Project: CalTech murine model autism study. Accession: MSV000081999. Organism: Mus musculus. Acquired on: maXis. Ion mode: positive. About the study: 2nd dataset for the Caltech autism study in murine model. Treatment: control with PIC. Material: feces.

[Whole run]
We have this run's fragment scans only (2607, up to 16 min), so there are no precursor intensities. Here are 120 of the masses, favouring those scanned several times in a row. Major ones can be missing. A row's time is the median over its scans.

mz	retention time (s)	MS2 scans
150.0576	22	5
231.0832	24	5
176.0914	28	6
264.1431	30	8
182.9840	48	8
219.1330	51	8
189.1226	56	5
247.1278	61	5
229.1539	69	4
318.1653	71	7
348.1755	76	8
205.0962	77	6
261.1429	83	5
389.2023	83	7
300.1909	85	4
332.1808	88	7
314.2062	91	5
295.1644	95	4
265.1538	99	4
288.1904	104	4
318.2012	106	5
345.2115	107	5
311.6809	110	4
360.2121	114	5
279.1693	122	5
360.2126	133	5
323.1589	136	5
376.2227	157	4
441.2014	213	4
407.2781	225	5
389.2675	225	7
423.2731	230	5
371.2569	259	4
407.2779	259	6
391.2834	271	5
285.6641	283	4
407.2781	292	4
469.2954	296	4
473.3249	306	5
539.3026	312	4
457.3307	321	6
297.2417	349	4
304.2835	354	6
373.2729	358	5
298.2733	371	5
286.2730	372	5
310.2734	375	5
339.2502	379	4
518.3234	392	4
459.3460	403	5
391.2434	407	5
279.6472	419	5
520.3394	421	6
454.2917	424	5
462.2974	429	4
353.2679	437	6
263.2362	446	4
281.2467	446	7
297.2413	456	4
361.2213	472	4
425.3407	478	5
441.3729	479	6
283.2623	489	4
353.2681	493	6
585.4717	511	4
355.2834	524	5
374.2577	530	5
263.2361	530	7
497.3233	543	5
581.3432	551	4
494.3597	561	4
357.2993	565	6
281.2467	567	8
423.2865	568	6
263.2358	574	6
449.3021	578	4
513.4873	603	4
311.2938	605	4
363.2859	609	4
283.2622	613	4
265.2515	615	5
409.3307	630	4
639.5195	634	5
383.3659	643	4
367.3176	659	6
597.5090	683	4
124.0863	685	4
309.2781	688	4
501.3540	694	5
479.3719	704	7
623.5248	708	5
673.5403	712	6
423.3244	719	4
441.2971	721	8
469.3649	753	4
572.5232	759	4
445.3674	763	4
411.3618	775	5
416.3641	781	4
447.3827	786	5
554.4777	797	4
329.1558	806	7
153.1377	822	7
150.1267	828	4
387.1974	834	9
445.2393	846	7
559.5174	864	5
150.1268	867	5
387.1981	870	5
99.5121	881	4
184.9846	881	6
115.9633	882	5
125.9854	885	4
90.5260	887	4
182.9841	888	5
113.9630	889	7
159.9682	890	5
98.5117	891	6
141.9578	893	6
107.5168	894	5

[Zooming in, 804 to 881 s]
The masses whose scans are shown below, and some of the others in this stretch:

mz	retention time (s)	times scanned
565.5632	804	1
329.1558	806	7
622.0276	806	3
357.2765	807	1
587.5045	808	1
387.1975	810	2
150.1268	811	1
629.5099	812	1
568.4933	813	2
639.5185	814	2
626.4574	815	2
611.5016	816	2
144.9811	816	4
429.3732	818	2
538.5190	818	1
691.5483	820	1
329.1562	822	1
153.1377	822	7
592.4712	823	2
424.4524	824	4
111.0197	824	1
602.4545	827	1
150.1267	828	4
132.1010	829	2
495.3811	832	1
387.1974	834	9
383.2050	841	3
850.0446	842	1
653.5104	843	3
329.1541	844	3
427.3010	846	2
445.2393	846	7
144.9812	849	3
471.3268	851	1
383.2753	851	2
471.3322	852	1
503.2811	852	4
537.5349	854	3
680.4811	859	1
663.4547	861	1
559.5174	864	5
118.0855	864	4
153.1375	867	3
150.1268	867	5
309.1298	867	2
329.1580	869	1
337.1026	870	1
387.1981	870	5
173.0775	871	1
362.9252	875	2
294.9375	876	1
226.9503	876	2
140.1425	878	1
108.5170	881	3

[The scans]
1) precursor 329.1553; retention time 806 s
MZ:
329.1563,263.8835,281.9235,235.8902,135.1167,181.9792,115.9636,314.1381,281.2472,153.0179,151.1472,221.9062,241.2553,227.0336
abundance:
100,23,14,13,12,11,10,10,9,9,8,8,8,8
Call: By mass alone: 151.1472 C11H19+, 135.1167 C10H15+.

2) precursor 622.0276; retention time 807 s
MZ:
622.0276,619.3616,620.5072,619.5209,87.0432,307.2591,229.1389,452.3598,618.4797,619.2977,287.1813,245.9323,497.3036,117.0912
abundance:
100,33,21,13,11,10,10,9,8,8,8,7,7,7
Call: By mass alone: 117.0912 C6H13O2+, 87.0432 C4H7O2+.

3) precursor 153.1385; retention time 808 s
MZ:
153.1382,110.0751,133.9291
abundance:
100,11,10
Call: Tentative composition C9H17N2+. A better scan would help confirm this.

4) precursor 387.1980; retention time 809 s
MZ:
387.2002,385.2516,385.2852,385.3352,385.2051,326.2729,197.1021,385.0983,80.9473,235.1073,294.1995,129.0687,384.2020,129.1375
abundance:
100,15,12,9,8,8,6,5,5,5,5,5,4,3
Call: By mass alone: 129.1375 C7H17N2+, 129.0687 C10H9+.

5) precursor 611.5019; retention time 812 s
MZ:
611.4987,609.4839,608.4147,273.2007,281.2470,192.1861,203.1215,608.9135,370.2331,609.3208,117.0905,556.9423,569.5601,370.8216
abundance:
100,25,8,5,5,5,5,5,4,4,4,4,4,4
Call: Tentative composition C40H67O4+.

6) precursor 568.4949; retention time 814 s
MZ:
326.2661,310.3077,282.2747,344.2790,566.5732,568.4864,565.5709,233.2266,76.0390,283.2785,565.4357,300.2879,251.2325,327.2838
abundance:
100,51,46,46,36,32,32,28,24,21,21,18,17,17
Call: Likely formula C34H65NO5 ([M+H]+, ion C34H66NO5+). A better scan would help confirm this.
Peaks:
568.4864: C34H66NO5+ (precursor)
344.2790: C19H38NO4+
326.2661: C19H36NO3+
310.3077: C20H40NO+
300.2879: C18H38NO2+
76.0390: C2H6NO2+
Possible structures for C34H65NO5 [M+H]+ (probability):
CC(C)CCCCCCCCCCCC(=O)OC(CCCCCCCCCCCC(C)C)CC(=O)NCC(=O)O: 0.41
CCCCCCCCCCCCCCC(CC(=O)NCC(=O)O)OC(=O)CCCCCCCCCCCC(C)C: 0.04
not listed: 0.55

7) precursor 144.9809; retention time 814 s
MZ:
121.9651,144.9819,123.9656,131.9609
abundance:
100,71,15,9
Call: Reads as inorganic or metal-containing ion.

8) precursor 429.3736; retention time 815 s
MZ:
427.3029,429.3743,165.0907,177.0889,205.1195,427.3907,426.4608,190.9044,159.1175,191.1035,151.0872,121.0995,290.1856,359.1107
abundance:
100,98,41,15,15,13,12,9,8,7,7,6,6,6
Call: By mass alone: 165.0907 C10H13O2+.

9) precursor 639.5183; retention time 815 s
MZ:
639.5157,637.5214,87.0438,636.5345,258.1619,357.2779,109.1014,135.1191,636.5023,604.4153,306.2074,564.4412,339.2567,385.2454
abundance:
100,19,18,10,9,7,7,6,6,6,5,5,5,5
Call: By mass alone: 109.1014 C8H13+, 87.0438 C4H7O2+.

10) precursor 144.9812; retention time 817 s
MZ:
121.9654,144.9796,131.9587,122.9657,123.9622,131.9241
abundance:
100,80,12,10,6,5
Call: Reads as inorganic or metal-containing ion.

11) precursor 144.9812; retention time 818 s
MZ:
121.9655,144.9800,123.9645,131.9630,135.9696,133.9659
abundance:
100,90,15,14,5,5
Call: Reads as inorganic or metal-containing ion.

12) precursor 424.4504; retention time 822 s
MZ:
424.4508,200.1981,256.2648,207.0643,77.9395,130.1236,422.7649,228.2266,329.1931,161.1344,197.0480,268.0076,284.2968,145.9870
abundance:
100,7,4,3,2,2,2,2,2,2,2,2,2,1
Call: Tentative composition C28H58NO+. A better scan would help confirm this.

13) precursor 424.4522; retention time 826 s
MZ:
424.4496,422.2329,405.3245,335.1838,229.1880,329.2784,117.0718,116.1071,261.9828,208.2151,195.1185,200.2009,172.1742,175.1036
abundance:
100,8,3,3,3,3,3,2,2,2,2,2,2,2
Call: Tentative composition C28H58NO+. A better scan would help confirm this.

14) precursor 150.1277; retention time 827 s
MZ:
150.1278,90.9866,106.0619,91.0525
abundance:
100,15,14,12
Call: Tentative composition C10H16N+.

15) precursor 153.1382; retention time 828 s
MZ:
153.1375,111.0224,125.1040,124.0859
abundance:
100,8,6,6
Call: Tentative composition C9H17N2+.

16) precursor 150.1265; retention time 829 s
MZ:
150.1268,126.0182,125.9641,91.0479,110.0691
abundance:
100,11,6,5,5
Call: Tentative composition C10H16N+. A better scan would help confirm this.

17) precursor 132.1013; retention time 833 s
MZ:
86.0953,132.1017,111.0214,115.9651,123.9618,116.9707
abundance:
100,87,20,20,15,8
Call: Likely formula C6H13NO2 ([M+H]+, ion C6H14NO2+). Class: Carboxylic acids and derivatives.
Peaks:
132.1017: C6H14NO2+ (precursor)
86.0953: C5H12N+

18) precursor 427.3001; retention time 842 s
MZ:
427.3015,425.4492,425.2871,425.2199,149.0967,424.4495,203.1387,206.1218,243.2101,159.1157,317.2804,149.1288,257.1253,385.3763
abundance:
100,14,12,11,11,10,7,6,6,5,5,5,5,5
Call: By mass alone: 159.1157 C12H15+.

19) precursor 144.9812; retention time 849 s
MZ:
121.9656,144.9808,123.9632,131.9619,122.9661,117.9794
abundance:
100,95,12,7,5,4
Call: Reads as inorganic or metal-containing ion.

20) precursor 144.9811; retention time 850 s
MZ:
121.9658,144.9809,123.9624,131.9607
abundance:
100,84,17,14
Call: Reads as inorganic or metal-containing ion.

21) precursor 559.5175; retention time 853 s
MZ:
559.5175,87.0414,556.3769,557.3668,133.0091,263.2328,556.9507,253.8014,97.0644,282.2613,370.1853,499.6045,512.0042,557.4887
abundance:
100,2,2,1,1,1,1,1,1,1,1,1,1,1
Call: Composition C34H68N2NaO2+; not identified further. Another ion of the same compound would help confirm this.

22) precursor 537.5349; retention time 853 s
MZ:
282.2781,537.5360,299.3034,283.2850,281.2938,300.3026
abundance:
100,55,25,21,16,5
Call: Formula candidates: C34H69N2O2+ 0.41.

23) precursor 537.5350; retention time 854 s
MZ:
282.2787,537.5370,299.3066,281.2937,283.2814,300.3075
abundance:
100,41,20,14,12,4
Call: Tentatively N-[2-(hexadecanoylamino)ethyl]hexadecanamide, CCCCCCCCCCCCCCCC(=O)NCCNC(=O)CCCCCCCCCCCCCCC or a related isomer (C34H68N2O2, [M+H]+). Class: Fatty Acyls.
Peaks:
537.5370: C34H69N2O2+ (precursor)
282.2787: C18H36NO+
281.2937: C18H37N2+
Possible structures for C34H68N2O2 [M+H]+ (probability):
N-[2-(hexadecanoylamino)ethyl]hexadecanamide, CCCCCCCCCCCCCCCC(=O)NCCNC(=O)CCCCCCCCCCCCCCC: 0.40
not listed: 0.60

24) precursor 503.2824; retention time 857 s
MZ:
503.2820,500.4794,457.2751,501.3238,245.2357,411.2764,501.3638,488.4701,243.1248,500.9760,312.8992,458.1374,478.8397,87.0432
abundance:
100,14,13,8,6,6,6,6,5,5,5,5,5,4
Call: Precursor loses CH2O2 to 457.2751. By mass alone: 87.0432 C4H7O2+.

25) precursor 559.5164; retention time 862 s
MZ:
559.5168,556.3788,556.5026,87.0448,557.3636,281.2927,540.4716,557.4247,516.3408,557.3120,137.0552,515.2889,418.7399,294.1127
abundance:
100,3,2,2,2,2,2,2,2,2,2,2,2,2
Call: Composition C34H68N2NaO2+; not identified further. Another ion of the same compound would help confirm this.

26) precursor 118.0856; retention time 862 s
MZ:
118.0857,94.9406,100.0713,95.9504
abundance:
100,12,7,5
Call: Composition C5H12NO2+; not identified further.

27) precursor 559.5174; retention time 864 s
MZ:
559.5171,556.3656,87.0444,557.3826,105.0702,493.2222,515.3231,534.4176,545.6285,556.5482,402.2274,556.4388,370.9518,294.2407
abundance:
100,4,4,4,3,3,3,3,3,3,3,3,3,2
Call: Composition C34H68N2NaO2+; not identified further. Another ion of the same compound would help confirm this.

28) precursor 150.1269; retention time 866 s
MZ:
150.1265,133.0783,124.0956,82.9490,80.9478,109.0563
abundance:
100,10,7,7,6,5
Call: Tentative composition C10H16N+.

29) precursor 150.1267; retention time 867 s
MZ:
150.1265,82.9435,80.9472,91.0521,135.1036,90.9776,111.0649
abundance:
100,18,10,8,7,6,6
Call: Composition C10H16N+; not identified further. A better scan would help confirm this.

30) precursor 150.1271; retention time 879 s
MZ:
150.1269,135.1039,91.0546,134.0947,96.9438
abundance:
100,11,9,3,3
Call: Composition C10H16N+; not identified further. A better scan would help confirm this.
Peaks:
150.1269: C10H16N+ (precursor)
135.1039: C9H13N+•
91.0546: C7H7+
Possible structures for C10H16N [M]+ (probability):
N,N,N,3-tetramethylanilinium, Cc1cccc([N+](C)(C)C)c1: 0.17
trimethyl-(2-methylphenyl)azanium, Cc1ccccc1[N+](C)(C)C: 0.06
trimethyl-(4-methylphenyl)azanium, Cc1ccc([N+](C)(C)C)cc1: 0.06
not listed: 0.71

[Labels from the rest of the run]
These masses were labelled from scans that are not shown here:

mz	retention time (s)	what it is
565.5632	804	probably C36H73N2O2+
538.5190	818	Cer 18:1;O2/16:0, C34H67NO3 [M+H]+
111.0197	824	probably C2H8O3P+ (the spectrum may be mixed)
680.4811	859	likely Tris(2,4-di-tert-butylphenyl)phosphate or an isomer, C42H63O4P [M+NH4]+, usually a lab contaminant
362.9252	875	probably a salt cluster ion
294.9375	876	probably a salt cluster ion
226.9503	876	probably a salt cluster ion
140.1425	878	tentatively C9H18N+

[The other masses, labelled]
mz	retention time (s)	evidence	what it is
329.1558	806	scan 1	not assigned
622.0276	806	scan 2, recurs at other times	not assigned (perhaps background, or a peak's tail)
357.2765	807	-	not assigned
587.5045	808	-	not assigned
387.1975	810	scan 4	not assigned
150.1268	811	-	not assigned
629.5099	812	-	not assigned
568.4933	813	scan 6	probably C34H65NO5 [M+H]+
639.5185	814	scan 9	not assigned
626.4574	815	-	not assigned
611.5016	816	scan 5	tentatively C40H67O4+
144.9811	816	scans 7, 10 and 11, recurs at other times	probably an inorganic or metal-containing ion (perhaps background, or a peak's tail)
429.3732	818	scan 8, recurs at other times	not assigned (perhaps background, or a peak's tail)
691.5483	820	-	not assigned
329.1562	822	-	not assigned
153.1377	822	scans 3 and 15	tentatively C9H17N2+
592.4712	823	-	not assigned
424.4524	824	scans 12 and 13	tentatively C28H58NO+
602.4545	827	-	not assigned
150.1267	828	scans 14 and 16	tentatively C10H16N+
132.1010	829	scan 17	probably C6H13NO2 [M+H]+
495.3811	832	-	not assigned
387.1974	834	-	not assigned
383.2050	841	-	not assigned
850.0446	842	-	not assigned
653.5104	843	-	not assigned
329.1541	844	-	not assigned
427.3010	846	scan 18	not assigned
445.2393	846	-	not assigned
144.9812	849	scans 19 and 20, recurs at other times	probably an inorganic or metal-containing ion (perhaps background, or a peak's tail)
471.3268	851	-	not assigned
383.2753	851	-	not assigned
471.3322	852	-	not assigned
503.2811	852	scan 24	not assigned
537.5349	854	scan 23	tentatively N-[2-(hexadecanoylamino)ethyl]hexadecanamide or an isomer, C34H68N2O2 [M+H]+, usually a lab contaminant
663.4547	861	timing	probably [M+H]+ of the molecule that gives 680.4811 (likely Tris(2,4-di-tert-butylphenyl)phosphate or an isomer), usually a lab contaminant
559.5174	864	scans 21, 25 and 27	probably C34H68N2NaO2+
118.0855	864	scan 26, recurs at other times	probably C5H12NO2+ (perhaps background, or a peak's tail)
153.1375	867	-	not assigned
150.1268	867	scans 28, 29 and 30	tentatively C10H16N+
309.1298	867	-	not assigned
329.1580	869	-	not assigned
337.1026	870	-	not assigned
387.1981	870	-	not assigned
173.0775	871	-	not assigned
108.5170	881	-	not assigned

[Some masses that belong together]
- At 859 s, 2 masses probably come from one molecule, likely Tris(2,4-di-tert-butylphenyl)phosphate or an isomer (C42H63O4P), usually a lab contaminant: 680.4811 [M+NH4]+ and 663.4547 [M+H]+.